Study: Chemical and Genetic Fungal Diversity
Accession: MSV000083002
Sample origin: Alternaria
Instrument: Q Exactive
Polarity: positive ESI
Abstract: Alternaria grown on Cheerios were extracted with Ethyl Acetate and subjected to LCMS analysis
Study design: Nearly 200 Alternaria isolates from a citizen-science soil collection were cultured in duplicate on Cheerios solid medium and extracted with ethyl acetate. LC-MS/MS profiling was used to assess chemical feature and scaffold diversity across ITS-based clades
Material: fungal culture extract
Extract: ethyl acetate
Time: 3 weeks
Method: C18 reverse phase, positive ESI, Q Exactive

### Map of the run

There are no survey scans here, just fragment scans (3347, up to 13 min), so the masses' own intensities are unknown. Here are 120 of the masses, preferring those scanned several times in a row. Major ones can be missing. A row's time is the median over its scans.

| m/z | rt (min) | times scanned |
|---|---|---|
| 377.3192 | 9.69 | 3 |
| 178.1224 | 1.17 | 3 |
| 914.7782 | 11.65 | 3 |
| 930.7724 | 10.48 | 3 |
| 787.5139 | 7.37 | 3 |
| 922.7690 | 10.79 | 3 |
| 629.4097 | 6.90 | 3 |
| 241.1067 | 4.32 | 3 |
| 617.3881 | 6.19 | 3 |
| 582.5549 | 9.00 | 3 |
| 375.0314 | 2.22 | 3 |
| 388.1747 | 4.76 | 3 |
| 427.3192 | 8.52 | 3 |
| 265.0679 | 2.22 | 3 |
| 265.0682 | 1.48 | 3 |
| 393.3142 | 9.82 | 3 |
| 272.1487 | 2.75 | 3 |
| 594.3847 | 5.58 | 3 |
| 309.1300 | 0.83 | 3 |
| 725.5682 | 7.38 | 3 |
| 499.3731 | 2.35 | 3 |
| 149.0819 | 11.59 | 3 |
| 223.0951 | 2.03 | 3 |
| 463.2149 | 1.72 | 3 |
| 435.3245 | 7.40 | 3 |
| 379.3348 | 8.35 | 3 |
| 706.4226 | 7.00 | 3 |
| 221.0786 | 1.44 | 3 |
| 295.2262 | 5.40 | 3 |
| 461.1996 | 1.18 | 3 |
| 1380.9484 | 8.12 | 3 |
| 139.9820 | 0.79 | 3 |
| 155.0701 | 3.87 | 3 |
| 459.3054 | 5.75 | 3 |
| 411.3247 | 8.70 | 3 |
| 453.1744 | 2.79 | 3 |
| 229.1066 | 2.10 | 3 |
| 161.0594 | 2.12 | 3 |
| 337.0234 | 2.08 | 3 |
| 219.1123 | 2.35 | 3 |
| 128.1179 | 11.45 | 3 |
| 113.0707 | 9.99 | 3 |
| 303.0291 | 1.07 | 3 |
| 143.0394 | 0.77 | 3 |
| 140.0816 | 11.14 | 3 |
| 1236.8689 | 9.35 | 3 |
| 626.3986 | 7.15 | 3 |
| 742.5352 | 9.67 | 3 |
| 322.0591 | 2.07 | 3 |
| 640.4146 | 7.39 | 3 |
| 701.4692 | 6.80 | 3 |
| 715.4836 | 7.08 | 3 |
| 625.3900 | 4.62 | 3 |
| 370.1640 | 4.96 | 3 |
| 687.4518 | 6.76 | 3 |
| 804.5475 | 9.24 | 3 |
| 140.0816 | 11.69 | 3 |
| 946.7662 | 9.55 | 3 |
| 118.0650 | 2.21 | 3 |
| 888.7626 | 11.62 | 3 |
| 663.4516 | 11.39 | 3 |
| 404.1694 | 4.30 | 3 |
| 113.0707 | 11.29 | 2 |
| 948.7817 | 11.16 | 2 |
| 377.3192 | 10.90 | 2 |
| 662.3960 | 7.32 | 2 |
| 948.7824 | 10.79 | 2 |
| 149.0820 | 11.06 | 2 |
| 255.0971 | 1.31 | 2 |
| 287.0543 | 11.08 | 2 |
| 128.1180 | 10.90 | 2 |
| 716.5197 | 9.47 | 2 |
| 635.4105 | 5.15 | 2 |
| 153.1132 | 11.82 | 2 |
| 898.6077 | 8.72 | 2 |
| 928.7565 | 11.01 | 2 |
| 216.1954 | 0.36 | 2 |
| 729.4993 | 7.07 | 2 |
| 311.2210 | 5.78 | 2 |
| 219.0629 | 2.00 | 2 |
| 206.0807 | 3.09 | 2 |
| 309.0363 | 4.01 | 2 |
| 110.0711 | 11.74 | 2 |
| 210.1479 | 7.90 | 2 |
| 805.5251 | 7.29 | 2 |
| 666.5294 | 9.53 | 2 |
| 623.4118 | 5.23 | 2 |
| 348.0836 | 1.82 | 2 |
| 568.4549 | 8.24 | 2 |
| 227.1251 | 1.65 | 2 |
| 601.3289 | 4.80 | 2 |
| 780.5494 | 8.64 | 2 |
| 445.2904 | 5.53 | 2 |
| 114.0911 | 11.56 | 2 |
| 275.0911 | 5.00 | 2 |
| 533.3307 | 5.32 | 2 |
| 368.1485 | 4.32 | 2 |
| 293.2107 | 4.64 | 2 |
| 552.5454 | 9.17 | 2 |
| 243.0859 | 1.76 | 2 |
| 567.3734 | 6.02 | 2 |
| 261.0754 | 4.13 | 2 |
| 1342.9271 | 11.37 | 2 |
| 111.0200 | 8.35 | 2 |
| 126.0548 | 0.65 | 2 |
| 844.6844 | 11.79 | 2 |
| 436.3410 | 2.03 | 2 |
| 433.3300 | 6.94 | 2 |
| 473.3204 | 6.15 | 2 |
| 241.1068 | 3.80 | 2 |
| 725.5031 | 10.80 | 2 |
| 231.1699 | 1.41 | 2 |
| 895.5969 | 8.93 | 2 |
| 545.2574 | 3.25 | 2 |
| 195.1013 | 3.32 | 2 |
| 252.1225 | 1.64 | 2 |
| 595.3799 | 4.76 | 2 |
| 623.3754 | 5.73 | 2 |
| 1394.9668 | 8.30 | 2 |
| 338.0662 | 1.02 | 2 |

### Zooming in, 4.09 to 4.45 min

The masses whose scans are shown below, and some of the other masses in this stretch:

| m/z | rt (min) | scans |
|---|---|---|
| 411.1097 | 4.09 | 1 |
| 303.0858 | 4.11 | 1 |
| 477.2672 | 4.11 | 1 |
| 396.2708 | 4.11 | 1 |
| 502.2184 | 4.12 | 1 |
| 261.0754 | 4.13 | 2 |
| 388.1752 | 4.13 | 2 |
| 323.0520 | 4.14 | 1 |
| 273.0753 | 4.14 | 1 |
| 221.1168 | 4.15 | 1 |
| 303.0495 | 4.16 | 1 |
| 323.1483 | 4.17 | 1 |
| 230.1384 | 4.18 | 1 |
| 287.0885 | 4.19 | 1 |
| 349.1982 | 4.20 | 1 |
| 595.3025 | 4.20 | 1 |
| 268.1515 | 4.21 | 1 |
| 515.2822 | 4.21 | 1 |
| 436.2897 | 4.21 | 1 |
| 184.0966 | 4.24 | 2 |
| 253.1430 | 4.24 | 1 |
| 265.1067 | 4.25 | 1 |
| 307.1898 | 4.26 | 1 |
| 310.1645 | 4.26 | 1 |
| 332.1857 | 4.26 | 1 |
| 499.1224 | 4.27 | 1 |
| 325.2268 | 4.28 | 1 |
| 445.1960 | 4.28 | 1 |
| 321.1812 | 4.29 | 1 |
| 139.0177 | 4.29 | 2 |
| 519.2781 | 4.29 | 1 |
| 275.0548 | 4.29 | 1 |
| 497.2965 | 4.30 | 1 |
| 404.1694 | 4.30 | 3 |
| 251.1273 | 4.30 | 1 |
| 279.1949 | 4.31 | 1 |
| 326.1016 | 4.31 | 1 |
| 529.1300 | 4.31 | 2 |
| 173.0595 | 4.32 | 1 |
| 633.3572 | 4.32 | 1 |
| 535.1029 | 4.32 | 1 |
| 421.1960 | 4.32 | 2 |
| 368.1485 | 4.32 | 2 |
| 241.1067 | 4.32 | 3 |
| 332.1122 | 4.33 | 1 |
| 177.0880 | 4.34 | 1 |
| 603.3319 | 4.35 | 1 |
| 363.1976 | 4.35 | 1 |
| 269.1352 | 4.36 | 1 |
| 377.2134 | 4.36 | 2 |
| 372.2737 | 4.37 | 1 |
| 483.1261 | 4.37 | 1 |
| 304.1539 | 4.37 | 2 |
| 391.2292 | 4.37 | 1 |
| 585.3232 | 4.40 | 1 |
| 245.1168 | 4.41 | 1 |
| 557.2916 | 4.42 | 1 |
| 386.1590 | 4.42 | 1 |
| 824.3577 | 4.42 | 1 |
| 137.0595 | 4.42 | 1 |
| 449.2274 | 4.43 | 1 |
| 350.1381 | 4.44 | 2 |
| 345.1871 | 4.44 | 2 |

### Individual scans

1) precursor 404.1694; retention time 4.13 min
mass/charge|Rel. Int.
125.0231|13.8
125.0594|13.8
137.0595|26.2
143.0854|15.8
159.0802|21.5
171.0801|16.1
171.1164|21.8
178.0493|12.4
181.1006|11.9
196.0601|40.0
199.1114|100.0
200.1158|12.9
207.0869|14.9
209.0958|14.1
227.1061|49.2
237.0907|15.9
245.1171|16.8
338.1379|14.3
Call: Ion C21H26NO7+, likely [M+H]+ of C21H25NO7; structure open.
Annotated peaks: 338.1379 C20H20NO4+ | 245.1171 C15H17O3+ | 237.0907 C16H13O2+ | 227.1061 C15H15O2+ | 209.0958 C15H13O+ | 207.0869 C8H15O6+ | 199.1114 C14H15O+ | 196.0601 C9H10NO4+ | 181.1006 C14H13+ | 178.0493 C9H8NO3+ | 171.1164 C13H15+ | 171.0801 C12H11O+ | 159.0802 C11H11O+ | 143.0854 C11H11+ | 137.0595 C8H9O2+ | 125.0594 C7H9O2+ | 125.0231 C6H5O3+

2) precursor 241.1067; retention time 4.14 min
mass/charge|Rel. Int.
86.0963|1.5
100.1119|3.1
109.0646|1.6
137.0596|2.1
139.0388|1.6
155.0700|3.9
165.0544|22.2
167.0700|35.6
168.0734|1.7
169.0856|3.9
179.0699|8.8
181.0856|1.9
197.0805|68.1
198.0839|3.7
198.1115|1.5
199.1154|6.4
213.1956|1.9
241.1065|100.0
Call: Ion C12H17O5+, likely [M+H]+ of C12H16O5; structure open.
Annotated peaks: 241.1065 C12H17O5+ precursor | 197.0805 C10H13O4+ (C2H4O lost) | 179.0699 C10H11O3+ (C2H6O2 lost) | 169.0856 C9H13O3+ (C3H4O2 lost) | 167.0700 C9H11O3+ (C3H6O2 lost) | 165.0544 C9H9O3+ (C3H8O2 lost) | 155.0700 C8H11O3+ (C4H6O2 lost)
Possible structures for C12H16O5 [M+H]+ (probability): COC(=O)C1=C2CCC3(CC2OC1)OCCO3 (0.12) | COC(=O)C1C(=O)CC2CC3(CC21)OCCO3 (0.08) | COc1c2c(oc(=O)c1C)C(C)(O)C(C)OC2 (in silico) (0.06) | COC(=O)C1=CC(C)CC(=O)C1C1OCCO1 (0.06) | COC1=CC(=O)OC12CCC1(CC2)OCCO1 (0.03) | not listed (0.65)

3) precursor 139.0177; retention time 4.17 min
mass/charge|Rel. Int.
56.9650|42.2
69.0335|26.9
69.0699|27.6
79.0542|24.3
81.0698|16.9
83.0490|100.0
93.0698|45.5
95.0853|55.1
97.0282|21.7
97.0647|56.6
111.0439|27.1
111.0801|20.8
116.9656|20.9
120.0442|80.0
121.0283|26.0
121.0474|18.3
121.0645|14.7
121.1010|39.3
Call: Probably not a sample metabolite as such: calcium adduct ion, CaC4H7N2O+. This scan alone may not settle the call.

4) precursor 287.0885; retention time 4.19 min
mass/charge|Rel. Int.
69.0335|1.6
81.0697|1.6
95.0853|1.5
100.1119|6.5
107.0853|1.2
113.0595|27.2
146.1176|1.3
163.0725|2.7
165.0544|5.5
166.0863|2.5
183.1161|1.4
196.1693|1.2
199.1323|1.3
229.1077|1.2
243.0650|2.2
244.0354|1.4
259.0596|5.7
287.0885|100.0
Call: Tentative composition C14H16NaO5+.
Annotated peaks: 287.0885 C14H16NaO5+ precursor | 165.0544 C9H9O3+ | 163.0725 C8H12NaO2+ | 113.0595 C6H9O2+ | 107.0853 C8H11+ | 95.0853 C7H11+ | 81.0697 C6H9+ | 69.0335 C4H5O+

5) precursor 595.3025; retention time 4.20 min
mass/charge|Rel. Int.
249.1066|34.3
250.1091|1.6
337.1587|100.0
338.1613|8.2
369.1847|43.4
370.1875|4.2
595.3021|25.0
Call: Formula candidates: C30H47N2O8S+, score 0.15.

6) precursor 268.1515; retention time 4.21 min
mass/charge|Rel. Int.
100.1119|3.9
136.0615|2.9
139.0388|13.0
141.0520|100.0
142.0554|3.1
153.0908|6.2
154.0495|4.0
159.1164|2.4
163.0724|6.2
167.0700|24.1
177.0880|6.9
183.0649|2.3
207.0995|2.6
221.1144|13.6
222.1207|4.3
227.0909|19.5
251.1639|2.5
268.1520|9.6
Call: Ion C12H23NNaO4+, likely [M+Na]+ of C12H23NO4; structure open. Likely class: Carboxylic acids and derivatives.
Annotated peaks: 268.1520 C12H23NNaO4+ precursor | 221.1144 C11H18NaO3+ (CH5NO lost) | 177.0880 C9H14NaO2+ (C3H9NO2 lost) | 167.0700 C9H11O3+ | 163.0724 C8H12NaO2+ | 153.0908 C9H13O2+ | 141.0520 C5H10NaO3+ | 139.0388 C7H7O3+

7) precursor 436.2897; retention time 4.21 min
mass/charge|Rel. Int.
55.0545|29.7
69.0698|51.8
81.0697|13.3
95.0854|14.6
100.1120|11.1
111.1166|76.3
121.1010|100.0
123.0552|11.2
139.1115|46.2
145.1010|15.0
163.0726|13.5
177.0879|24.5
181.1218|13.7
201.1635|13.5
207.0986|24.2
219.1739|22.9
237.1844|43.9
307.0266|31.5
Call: Tentative composition C21H42NO8+. Another ion of the same compound would help confirm this.
Annotated peaks: 237.1844 C15H25O2+ | 219.1739 C15H23O+ | 201.1635 C15H21+ | 181.1218 C11H17O2+ | 145.1010 C11H13+ | 139.1115 C9H15O+ | 121.1010 C9H13+ | 111.1166 C8H15+ | 100.1120 C6H14N+ | 95.0854 C7H11+ | 81.0697 C6H9+ | 69.0698 C5H9+ | 55.0545 C4H7+

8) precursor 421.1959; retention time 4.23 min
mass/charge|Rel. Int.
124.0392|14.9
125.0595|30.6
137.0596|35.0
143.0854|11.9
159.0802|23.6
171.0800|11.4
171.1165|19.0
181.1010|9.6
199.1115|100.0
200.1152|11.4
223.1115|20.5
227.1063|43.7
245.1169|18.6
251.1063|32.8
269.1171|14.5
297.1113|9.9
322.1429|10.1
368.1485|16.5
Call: Elutes with scan 1, and together they fit one molecule, C21H25NO7, as [M+H]+ there and [M+NH4]+ here. From this scan alone: Formula candidates: C21H29N2O7+, score 0.54. Assuming C21H29N2O7+: fragments: 368.1485 C21H22NO5+, 322.1429 C20H20NO3+, 297.1113 C18H17O4+, 269.1171 C17H17O3+, 245.1169 C15H17O3+, 227.1063 C15H15O2+, 223.1115 C16H15O+, 199.1115 C14H15O+, 181.1010 C14H13+, 171.1165 C13H15+, 171.0800 C12H11O+, 159.0802 C11H11O+, 143.0854 C11H11+, 137.0596 C8H9O2+, 125.0595 C7H9O2+, 124.0392 C6H6NO2+.

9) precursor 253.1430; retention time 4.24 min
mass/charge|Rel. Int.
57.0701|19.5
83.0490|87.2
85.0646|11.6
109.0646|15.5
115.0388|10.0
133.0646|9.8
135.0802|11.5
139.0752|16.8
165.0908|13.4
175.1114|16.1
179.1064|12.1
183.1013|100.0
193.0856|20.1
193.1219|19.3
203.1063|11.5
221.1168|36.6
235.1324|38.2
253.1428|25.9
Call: Ion C14H21O4+, likely [M+H]+ of C14H20O4; structure open.
Annotated peaks: 253.1428 C14H21O4+ precursor | 235.1324 C14H19O3+ (H2O lost) | 221.1168 C13H17O3+ (CH4O lost) | 203.1063 C13H15O2+ | 193.1219 C12H17O2+ (C2H4O2 lost) | 193.0856 C11H13O3+ (C3H8O lost) | 183.1013 C10H15O3+ (C4H6O lost) | 179.1064 C11H15O2+ (C3H6O2 lost) | 175.1114 C12H15O+ (C2H6O3 lost) | 165.0908 C10H13O2+ (C4H8O2 lost) | 139.0752 C8H11O2+ | 135.0802 C9H11O+ | 133.0646 C9H9O+ | 115.0388 C5H7O3+ | 109.0646 C7H9O+ | 85.0646 C5H9O+ | 83.0490 C5H7O+ | 57.0701 C4H9+
Possible structures for C14H20O4 [M+H]+ (probability): COC1=C(C)C(=O)C(C(=O)C(C)C)C(=O)C1(C)C (0.21) | 2,2,4,4-Tetramethyl-6-(1-oxobutyl)-1,3,5-cyclohexanetrione, CCCC(=O)C1C(=O)C(C)(C)C(=O)C(C)(C)C1=O (0.06) | CC(C)C(=O)C1=C(O)C(C)(C)C(=O)C(C)(C)C1=O (0.03) | CCCC(=O)C1C(=O)C(C)=C(OC)C(C)(C)C1=O (in silico) (0.03) | not listed (0.67)

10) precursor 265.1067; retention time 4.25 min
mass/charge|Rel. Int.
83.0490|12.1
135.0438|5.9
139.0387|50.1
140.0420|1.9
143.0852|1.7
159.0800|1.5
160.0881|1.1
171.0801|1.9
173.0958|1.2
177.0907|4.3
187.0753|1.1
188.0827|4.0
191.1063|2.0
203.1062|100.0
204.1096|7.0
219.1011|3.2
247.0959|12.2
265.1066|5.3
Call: Ion formula C14H17O5+; adduct and structure open.
Annotated peaks: 265.1066 C14H17O5+ precursor | 247.0959 C14H15O4+ (H2O lost) | 203.1062 C13H15O2+ (CH2O3 lost) | 177.0907 C11H13O2+ (C3H4O3 lost) | 139.0387 C7H7O3+ | 135.0438 C8H7O2+ | 83.0490 C5H7O+

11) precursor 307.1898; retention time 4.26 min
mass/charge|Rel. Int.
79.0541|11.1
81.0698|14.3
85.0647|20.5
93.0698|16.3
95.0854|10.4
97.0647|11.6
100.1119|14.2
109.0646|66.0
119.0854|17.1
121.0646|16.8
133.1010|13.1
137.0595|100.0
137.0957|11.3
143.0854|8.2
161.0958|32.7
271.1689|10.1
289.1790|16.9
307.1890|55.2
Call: Ion formula C18H27O4+; adduct and structure open.
Annotated peaks: 307.1890 C18H27O4+ precursor | 289.1790 C18H25O3+ (H2O lost) | 271.1689 C18H23O2+ (2 H2O lost) | 161.0958 C11H13O+ | 143.0854 C11H11+ | 137.0957 C9H13O+ | 137.0595 C8H9O2+ | 133.1010 C10H13+ | 121.0646 C8H9O+ | 119.0854 C9H11+ | 109.0646 C7H9O+ | 97.0647 C6H9O+ | 95.0854 C7H11+ | 93.0698 C7H9+ | 85.0647 C5H9O+ | 81.0698 C6H9+ | 79.0541 C6H7+

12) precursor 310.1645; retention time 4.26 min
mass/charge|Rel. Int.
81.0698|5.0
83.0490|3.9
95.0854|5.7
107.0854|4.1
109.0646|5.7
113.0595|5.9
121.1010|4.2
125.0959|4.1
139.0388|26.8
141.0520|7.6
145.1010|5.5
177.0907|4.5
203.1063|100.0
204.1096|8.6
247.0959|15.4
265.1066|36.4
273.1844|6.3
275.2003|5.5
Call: Ion C16H24NO5+, likely [M+NH4]+ of C16H20O5; structure open.
Annotated peaks: 265.1066 C14H17O5+ (C2H7N lost) | 247.0959 C14H15O4+ | 203.1063 C13H15O2+ | 177.0907 C11H13O2+ | 145.1010 C11H13+ | 139.0388 C7H7O3+ | 125.0959 C8H13O+ | 121.1010 C9H13+ | 113.0595 C6H9O2+ | 109.0646 C7H9O+ | 107.0854 C8H11+ | 95.0854 C7H11+ | 81.0698 C6H9+

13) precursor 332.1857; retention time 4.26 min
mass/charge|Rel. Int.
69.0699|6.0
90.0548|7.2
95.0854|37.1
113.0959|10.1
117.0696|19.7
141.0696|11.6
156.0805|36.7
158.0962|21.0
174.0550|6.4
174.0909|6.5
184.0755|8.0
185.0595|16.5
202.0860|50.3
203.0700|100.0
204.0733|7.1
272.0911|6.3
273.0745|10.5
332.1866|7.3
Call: Tentative composition C19H26NO4+. This scan alone may not settle the call.
Annotated peaks: 332.1866 C19H26NO4+ precursor | 203.0700 C12H11O3+ | 202.0860 C12H12NO2+ | 185.0595 C12H9O2+ | 184.0755 C12H10NO+ | 174.0909 C11H12NO+ | 174.0550 C10H8NO2+ | 158.0962 C11H12N+ | 156.0805 C11H10N+ | 141.0696 C11H9+ | 117.0696 C9H9+ | 113.0959 C7H13O+ | 95.0854 C7H11+ | 90.0548 C3H8NO2+ | 69.0699 C5H9+

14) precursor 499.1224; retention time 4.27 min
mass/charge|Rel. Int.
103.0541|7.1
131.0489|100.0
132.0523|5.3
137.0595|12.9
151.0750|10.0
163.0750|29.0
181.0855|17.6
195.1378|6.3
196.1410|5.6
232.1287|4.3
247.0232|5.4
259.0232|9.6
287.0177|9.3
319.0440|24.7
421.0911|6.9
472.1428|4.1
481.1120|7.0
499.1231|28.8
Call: Ion formula C25H23O11+; adduct and structure open.
Annotated peaks: 499.1231 C25H23O11+ precursor | 481.1120 C25H21O10+ (H2O lost) | 421.0911 C23H17O8+ (C2H6O3 lost) | 319.0440 C15H11O8+ | 259.0232 C13H7O6+ | 247.0232 C12H7O6+ | 181.0855 C10H13O3+ | 163.0750 C10H11O2+ | 151.0750 C9H11O2+ | 137.0595 C8H9O2+ | 131.0489 C9H7O+ | 103.0541 C8H7+

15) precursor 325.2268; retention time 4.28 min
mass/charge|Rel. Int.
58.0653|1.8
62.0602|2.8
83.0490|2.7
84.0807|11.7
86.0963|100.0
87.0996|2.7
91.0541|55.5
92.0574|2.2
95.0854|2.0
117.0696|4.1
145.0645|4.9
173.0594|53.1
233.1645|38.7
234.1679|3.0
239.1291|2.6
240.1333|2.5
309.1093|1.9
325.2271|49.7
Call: Likely Denatonium, CC[N+](CC)(CC(=O)Nc1c(C)cccc1C)Cc1ccccc1 (C21H29N2O, [M]+). Likely class: Carboxylic acids and derivatives.
Annotated peaks: 325.2271 C21H29N2O+ precursor | 233.1645 C14H21N2O+ (C7H8 lost) | 145.0645 C10H9O+ | 117.0696 C9H9+ | 91.0541 C7H7+ benzyl/tropylium | 86.0963 C5H12N+ | 84.0807 C5H10N+
Possible structures for C21H29N2O [M]+ (probability): Denatonium, CC[N+](CC)(CC(=O)Nc1c(C)cccc1C)Cc1ccccc1 (0.87) | not listed (0.13)

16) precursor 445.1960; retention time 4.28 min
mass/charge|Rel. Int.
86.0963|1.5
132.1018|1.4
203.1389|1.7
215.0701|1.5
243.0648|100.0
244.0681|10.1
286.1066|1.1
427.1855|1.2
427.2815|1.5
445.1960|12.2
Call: Tentative composition C23H29N2O7+.
Annotated peaks: 445.1960 C23H29N2O7+ precursor | 243.0648 C14H11O4+

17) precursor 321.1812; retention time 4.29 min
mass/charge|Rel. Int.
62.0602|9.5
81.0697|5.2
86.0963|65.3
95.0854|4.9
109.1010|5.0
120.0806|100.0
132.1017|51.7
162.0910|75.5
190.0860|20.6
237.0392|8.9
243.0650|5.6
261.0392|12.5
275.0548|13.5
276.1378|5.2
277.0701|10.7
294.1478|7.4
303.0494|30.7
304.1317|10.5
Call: [M+H]+ of C17H24N2O4; a weak lead is CC(=O)NC(Cc1ccccc1)C(=O)NC(CC(C)C)C(=O)O or something close to it. Likely class: Carboxylic acids and derivatives.
Annotated peaks: 190.0860 C11H12NO2+ | 162.0910 C10H12NO+ | 132.1017 C6H14NO2+ | 120.0806 C8H10N+ | 109.1010 C8H13+ | 95.0854 C7H11+ | 86.0963 C5H12N+ | 81.0697 C6H9+ | 62.0602 C2H8NO+
Possible structures for C17H24N2O4 [M+H]+ (probability): CC(=O)NC(Cc1ccccc1)C(=O)NC(CC(C)C)C(=O)O (0.34) | CCC(C)C(NC(=O)C(Cc1ccccc1)NC(C)=O)C(=O)O (in silico) (0.03) | 2-[[(2S)-2-acetamido-3-phenylpropanoyl]amino]hexanoic acid, CCCCC(NC(=O)C(Cc1ccccc1)NC(C)=O)C(=O)O (0.03) | not listed (0.60)

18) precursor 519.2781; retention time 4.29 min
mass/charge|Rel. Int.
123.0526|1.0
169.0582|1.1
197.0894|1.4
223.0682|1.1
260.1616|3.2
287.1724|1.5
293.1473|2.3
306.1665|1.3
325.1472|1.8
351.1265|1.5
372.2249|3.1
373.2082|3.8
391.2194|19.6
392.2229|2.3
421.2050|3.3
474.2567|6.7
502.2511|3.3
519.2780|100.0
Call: Ion C24H40N4NaO7+, likely [M+Na]+ of C24H40N4O7; structure open.
Annotated peaks: 519.2780 C24H40N4NaO7+ precursor | 502.2511 C24H37N3NaO7+ (NH3 lost) | 474.2567 C23H37N3NaO6+ (CH3NO lost) | 421.2050 C18H30N4NaO6+ (C6H10O lost) | 372.2249 C19H31N3NaO3+ | 351.1265 C13H20N4NaO6+ | 325.1472 C12H22N4NaO5+ | 293.1473 C13H22N2NaO4+ | 287.1724 C15H24N2NaO2+ | 260.1616 C14H23NNaO2+ | 223.0682 C8H12N2NaO4+ | 197.0894 C7H14N2NaO3+ | 169.0582 C5H10N2NaO3+ | 123.0526 C4H8N2NaO+

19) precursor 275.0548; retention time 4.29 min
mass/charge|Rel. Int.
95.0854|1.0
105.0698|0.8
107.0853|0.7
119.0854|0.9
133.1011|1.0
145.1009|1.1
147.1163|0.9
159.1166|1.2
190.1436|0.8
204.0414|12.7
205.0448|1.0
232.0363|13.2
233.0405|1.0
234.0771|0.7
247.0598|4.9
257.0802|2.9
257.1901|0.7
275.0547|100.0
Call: Tentative composition C14H11O6+.
Annotated peaks: 275.0547 C14H11O6+ precursor | 247.0598 C13H11O5+ (CO lost) | 232.0363 C12H8O5+• | 204.0414 C11H8O4+•
Possible structures for C14H10O6 [M+H]+ (probability): COc1cc(O)c2c(c1O)C(=O)c1oc(C)cc1C2=O (0.04) | COC1=CC(=O)C(C2=CC(=O)C(OC)=CC2=O)=CC1=O (0.03) | COC1=CC(=O)c2c(c(O)c3coc(C)c3c2O)C1=O (in silico) (0.03) | not listed (0.90)

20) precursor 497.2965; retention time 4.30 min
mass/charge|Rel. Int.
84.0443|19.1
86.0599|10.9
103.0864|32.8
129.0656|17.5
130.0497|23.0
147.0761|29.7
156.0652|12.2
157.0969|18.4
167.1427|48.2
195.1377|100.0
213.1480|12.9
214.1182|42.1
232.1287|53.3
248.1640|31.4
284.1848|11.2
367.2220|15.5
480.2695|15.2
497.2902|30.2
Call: Elutes with scan 18, and together they fit one molecule, C24H40N4O7, as [M+Na]+ there and [M+H]+ here. That would make the ion C24H41N4O7+.
Annotated peaks: 497.2902 C24H41N4O7+ precursor | 480.2695 C24H38N3O7+ (NH3 lost) | 367.2220 C19H31N2O5+ | 284.1848 C15H26NO4+ | 248.1640 C15H22NO2+ | 232.1287 C9H18N3O4+ | 214.1182 C9H16N3O3+ | 213.1480 C12H21O3+ | 195.1377 C12H19O2+ | 167.1427 C11H19O+ | 157.0969 C7H13N2O2+ | 156.0652 C7H10NO3+ | 147.0761 C5H11N2O3+ | 130.0497 C5H8NO3+ | 129.0656 C5H9N2O2+ | 103.0864 C4H11N2O+ | 86.0599 C4H8NO+ | 84.0443 C4H6NO+

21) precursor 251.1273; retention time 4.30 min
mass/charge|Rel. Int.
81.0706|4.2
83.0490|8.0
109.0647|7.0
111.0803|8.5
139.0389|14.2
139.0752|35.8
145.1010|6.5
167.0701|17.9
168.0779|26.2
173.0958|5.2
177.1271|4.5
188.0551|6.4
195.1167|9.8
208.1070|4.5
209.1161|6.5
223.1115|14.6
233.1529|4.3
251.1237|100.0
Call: Neutral losses: C2H2O to 209.1161, C2H2O3 to 177.1271. Formula candidates: C14H19O4+, score 0.89. If right, neutral C14H18O4, [M+H]+. Assuming C14H19O4+: assigned product ions: 209.1161 C12H17O3+, 177.1271 C12H17O+, 173.0958 C12H13O+, 167.0701 C9H11O3+, 145.1010 C11H13+, 139.0752 C8H11O2+, 139.0389 C7H7O3+, 111.0803 C7H11O+, 109.0647 C7H9O+, 83.0490 C5H7O+, 81.0706 C6H9+.

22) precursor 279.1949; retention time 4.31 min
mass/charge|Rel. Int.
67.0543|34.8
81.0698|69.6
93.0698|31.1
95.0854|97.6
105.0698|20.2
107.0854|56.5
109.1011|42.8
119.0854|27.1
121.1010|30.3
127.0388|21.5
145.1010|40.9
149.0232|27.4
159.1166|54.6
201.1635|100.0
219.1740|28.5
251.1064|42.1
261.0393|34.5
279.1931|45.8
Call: Ion C17H27O3+, likely [M+H]+ of C17H26O3; structure open.
Annotated peaks: 279.1931 C17H27O3+ precursor | 219.1740 C15H23O+ (C2H4O2 lost) | 201.1635 C15H21+ (C2H6O3 lost) | 159.1166 C12H15+ | 145.1010 C11H13+ | 127.0388 C6H7O3+ | 121.1010 C9H13+ | 119.0854 C9H11+ | 109.1011 C8H13+ | 107.0854 C8H11+ | 105.0698 C8H9+ | 95.0854 C7H11+ | 93.0698 C7H9+ | 81.0698 C6H9+ | 67.0543 C5H7+

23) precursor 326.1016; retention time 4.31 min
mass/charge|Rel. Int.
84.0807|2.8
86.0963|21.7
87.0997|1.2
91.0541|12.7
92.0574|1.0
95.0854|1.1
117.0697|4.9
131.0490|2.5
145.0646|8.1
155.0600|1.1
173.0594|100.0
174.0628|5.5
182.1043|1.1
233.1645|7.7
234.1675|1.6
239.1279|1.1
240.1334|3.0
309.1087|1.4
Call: Ion formula C18H16NO5+; adduct and structure open. Likely class: Benzene and substituted derivatives.
Annotated peaks: 173.0594 C11H9O2+ | 145.0646 C10H9O+ | 117.0697 C9H9+ | 91.0541 C7H7+

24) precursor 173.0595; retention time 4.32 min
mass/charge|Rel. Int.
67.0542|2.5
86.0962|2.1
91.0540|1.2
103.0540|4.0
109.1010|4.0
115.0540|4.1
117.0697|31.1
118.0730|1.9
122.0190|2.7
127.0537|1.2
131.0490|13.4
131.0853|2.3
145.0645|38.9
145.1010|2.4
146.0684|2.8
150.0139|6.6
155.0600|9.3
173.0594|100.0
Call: Ion formula C11H9O2+; adduct and structure open.
Annotated peaks: 173.0594 C11H9O2+ precursor | 145.0645 C10H9O+ (CO lost) | 131.0490 C9H7O+ (C2H2O lost) | 117.0697 C9H9+ (C2O2 lost) | 115.0540 C9H7+ (C2H2O2 lost) | 103.0540 C8H7+ (C3H2O2 lost)

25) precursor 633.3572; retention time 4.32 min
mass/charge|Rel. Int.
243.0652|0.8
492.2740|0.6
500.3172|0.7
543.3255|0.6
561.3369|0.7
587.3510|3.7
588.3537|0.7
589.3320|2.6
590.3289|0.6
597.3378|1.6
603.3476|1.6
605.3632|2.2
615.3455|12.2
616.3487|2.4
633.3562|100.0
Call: Neutral losses: H2O to 615.3455, CO to 605.3632, CH2O to 603.3476, CH2O2 to 587.3510.

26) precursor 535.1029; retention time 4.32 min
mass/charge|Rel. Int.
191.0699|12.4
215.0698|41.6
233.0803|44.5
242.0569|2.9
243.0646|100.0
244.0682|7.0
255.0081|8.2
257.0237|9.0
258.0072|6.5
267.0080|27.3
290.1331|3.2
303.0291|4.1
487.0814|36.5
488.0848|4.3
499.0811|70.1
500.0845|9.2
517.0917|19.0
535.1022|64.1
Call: Neutral losses: H2O to 517.0917, 2 H2O to 499.0811.

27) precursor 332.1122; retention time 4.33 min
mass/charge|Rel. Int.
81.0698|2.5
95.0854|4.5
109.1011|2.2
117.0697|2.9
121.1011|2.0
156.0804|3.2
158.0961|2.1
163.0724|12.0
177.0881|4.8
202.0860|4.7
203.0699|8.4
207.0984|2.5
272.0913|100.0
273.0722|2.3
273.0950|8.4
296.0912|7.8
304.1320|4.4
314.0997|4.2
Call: Tentative composition C17H18NO6+.
Annotated peaks: 296.0912 C17H14NO4+ (2 H2O lost) | 272.0913 C15H14NO4+ (C2H4O2 lost) | 203.0699 C12H11O3+ | 202.0860 C12H12NO2+ | 95.0854 C7H11+

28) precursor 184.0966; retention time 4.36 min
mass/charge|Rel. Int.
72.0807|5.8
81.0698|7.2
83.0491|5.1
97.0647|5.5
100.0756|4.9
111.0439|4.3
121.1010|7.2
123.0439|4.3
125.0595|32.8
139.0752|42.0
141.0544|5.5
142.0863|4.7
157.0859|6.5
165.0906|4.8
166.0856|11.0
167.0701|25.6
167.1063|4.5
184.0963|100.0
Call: Ion formula C9H14NO3+; adduct and structure open.
Annotated peaks: 184.0963 C9H14NO3+ precursor | 167.0701 C9H11O3+ (NH3 lost) | 166.0856 C9H12NO2+ (H2O lost) | 157.0859 C8H13O3+ (HCN lost) | 142.0863 C7H12NO2+ (C2H2O lost) | 141.0544 C7H9O3+ (C2H5N lost) | 139.0752 C8H11O2+ (CH3NO lost) | 125.0595 C7H9O2+ (C2H5NO lost) | 123.0439 C7H7O2+ (C2H7NO lost) | 111.0439 C6H7O2+ (C3H7NO lost) | 100.0756 C5H10NO+ (C4H4O2 lost) | 97.0647 C6H9O+ (C3H5NO2 lost) | 83.0491 C5H7O+ | 81.0698 C6H9+ | 72.0807 C4H10N+

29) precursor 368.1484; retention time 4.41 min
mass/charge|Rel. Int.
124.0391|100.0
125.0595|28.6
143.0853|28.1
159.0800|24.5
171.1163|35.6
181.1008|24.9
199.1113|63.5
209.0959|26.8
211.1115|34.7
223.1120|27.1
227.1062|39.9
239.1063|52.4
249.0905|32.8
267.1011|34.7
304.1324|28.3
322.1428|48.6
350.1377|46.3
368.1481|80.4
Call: This mass peaks at the same time as that of scan 1, and the two masses fit one molecule, C21H25NO7, as [M+H]+ there and [M+H-2H2O]+ here. That would make the ion C21H22NO5+.
Annotated peaks: 368.1481 C21H22NO5+ precursor | 350.1377 C21H20NO4+ (H2O lost) | 322.1428 C20H20NO3+ (CH2O2 lost) | 304.1324 C20H18NO2+ (CH2O2 + H2O lost) | 267.1011 C17H15O3+ | 249.0905 C17H13O2+ | 239.1063 C16H15O2+ | 227.1062 C15H15O2+ | 223.1120 C16H15O+ | 211.1115 C15H15O+ | 209.0959 C15H13O+ | 199.1113 C14H15O+ | 181.1008 C14H13+ | 171.1163 C13H15+ | 159.0800 C11H11O+ | 143.0853 C11H11+ | 125.0595 C7H9O2+ | 124.0391 C6H6NO2+

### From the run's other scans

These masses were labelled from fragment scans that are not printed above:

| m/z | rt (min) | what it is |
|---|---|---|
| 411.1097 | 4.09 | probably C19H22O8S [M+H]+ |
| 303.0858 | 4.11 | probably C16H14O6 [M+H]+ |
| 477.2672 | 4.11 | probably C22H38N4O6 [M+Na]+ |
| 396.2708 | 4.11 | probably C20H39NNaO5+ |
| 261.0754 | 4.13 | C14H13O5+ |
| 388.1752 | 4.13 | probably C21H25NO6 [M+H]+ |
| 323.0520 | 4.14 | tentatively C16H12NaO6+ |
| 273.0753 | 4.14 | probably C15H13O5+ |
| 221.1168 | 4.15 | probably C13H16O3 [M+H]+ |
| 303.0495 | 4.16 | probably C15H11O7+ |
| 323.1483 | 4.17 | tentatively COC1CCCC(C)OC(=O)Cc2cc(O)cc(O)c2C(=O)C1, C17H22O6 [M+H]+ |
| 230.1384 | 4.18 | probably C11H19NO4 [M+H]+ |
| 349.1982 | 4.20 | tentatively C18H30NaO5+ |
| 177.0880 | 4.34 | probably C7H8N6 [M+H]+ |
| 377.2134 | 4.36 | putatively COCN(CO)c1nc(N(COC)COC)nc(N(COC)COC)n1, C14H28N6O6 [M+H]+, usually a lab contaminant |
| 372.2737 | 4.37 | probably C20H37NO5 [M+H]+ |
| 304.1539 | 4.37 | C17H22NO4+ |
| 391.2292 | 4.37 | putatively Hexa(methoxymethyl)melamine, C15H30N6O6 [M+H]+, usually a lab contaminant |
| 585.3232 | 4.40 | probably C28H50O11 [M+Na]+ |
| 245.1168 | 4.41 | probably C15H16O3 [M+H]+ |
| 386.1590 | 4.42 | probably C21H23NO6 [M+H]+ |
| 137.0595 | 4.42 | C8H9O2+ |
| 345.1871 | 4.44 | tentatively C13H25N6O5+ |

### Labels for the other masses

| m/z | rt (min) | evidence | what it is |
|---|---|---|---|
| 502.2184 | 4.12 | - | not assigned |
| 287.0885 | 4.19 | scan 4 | tentatively C14H16NaO5+ |
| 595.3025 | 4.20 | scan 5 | not assigned |
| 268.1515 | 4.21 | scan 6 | probably C12H23NO4 [M+Na]+ |
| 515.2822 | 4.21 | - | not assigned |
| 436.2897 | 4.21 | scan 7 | tentatively C21H42NO8+ |
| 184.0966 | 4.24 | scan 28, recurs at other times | C9H14NO3+ (perhaps background, or a peak's tail) |
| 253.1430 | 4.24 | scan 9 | probably C14H20O4 [M+H]+ |
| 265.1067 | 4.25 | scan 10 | C14H17O5+ |
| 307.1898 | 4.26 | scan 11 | C18H27O4+ |
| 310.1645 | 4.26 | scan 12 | probably C16H20O5 [M+NH4]+ |
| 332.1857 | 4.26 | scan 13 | tentatively C19H26NO4+ |
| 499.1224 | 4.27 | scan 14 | C25H23O11+ |
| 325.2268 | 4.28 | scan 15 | likely Denatonium, C21H29N2O [M]+, usually a lab contaminant |
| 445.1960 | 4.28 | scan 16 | tentatively C23H29N2O7+ |
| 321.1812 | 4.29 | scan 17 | tentatively CC(=O)NC(Cc1ccccc1)C(=O)NC(CC(C)C)C(=O)O or an isomer, C17H24N2O4 [M+H]+ |
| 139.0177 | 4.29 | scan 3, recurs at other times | probably a calcium adduct ion (perhaps background, or a peak's tail) |
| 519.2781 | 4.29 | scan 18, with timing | probably [M+Na]+ of the molecule that gives 497.2965 (C24H40N4O7) |
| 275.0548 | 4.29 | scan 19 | tentatively C14H11O6+ |
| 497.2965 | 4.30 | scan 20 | probably C24H40N4O7 [M+H]+ |
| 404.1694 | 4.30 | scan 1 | probably C21H25NO7 [M+H]+ |
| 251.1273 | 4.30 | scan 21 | not assigned |
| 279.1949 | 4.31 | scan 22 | probably C17H26O3 [M+H]+ |
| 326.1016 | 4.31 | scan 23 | C18H16NO5+ |
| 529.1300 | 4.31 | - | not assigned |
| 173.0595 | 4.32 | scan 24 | C11H9O2+ |
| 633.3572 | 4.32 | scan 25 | not assigned |
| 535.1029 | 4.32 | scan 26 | not assigned |
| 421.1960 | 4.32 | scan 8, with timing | probably [M+NH4]+ of the molecule that gives 404.1694 (C21H25NO7) |
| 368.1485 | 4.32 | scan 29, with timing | probably [M+H-2H2O]+ of the molecule that gives 404.1694 (C21H25NO7) |
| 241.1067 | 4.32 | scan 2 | probably C12H16O5 [M+H]+ |
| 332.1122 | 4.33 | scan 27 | tentatively C17H18NO6+ |
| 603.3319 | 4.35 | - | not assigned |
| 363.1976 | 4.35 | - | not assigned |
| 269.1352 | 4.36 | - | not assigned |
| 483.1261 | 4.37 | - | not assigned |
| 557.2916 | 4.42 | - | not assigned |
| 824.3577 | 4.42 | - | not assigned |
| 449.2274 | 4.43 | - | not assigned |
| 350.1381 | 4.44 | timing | probably [M+H-2H2O]+ of the molecule that gives 386.1590 (C21H23NO6) |

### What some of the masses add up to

- At 4.30 min, 2 masses probably come from one molecule, C24H40N4O7: 497.2965 [M+H]+ and 519.2781 [M+Na]+.
- At 4.30 min, 3 masses probably come from one molecule, C21H25NO7: 404.1694 [M+H]+, 421.1960 [M+NH4]+ and 368.1485 [M+H-2H2O]+.
- At 4.42 min, 2 masses probably come from one molecule, C21H23NO6: 386.1590 [M+H]+ and 350.1381 [M+H-2H2O]+.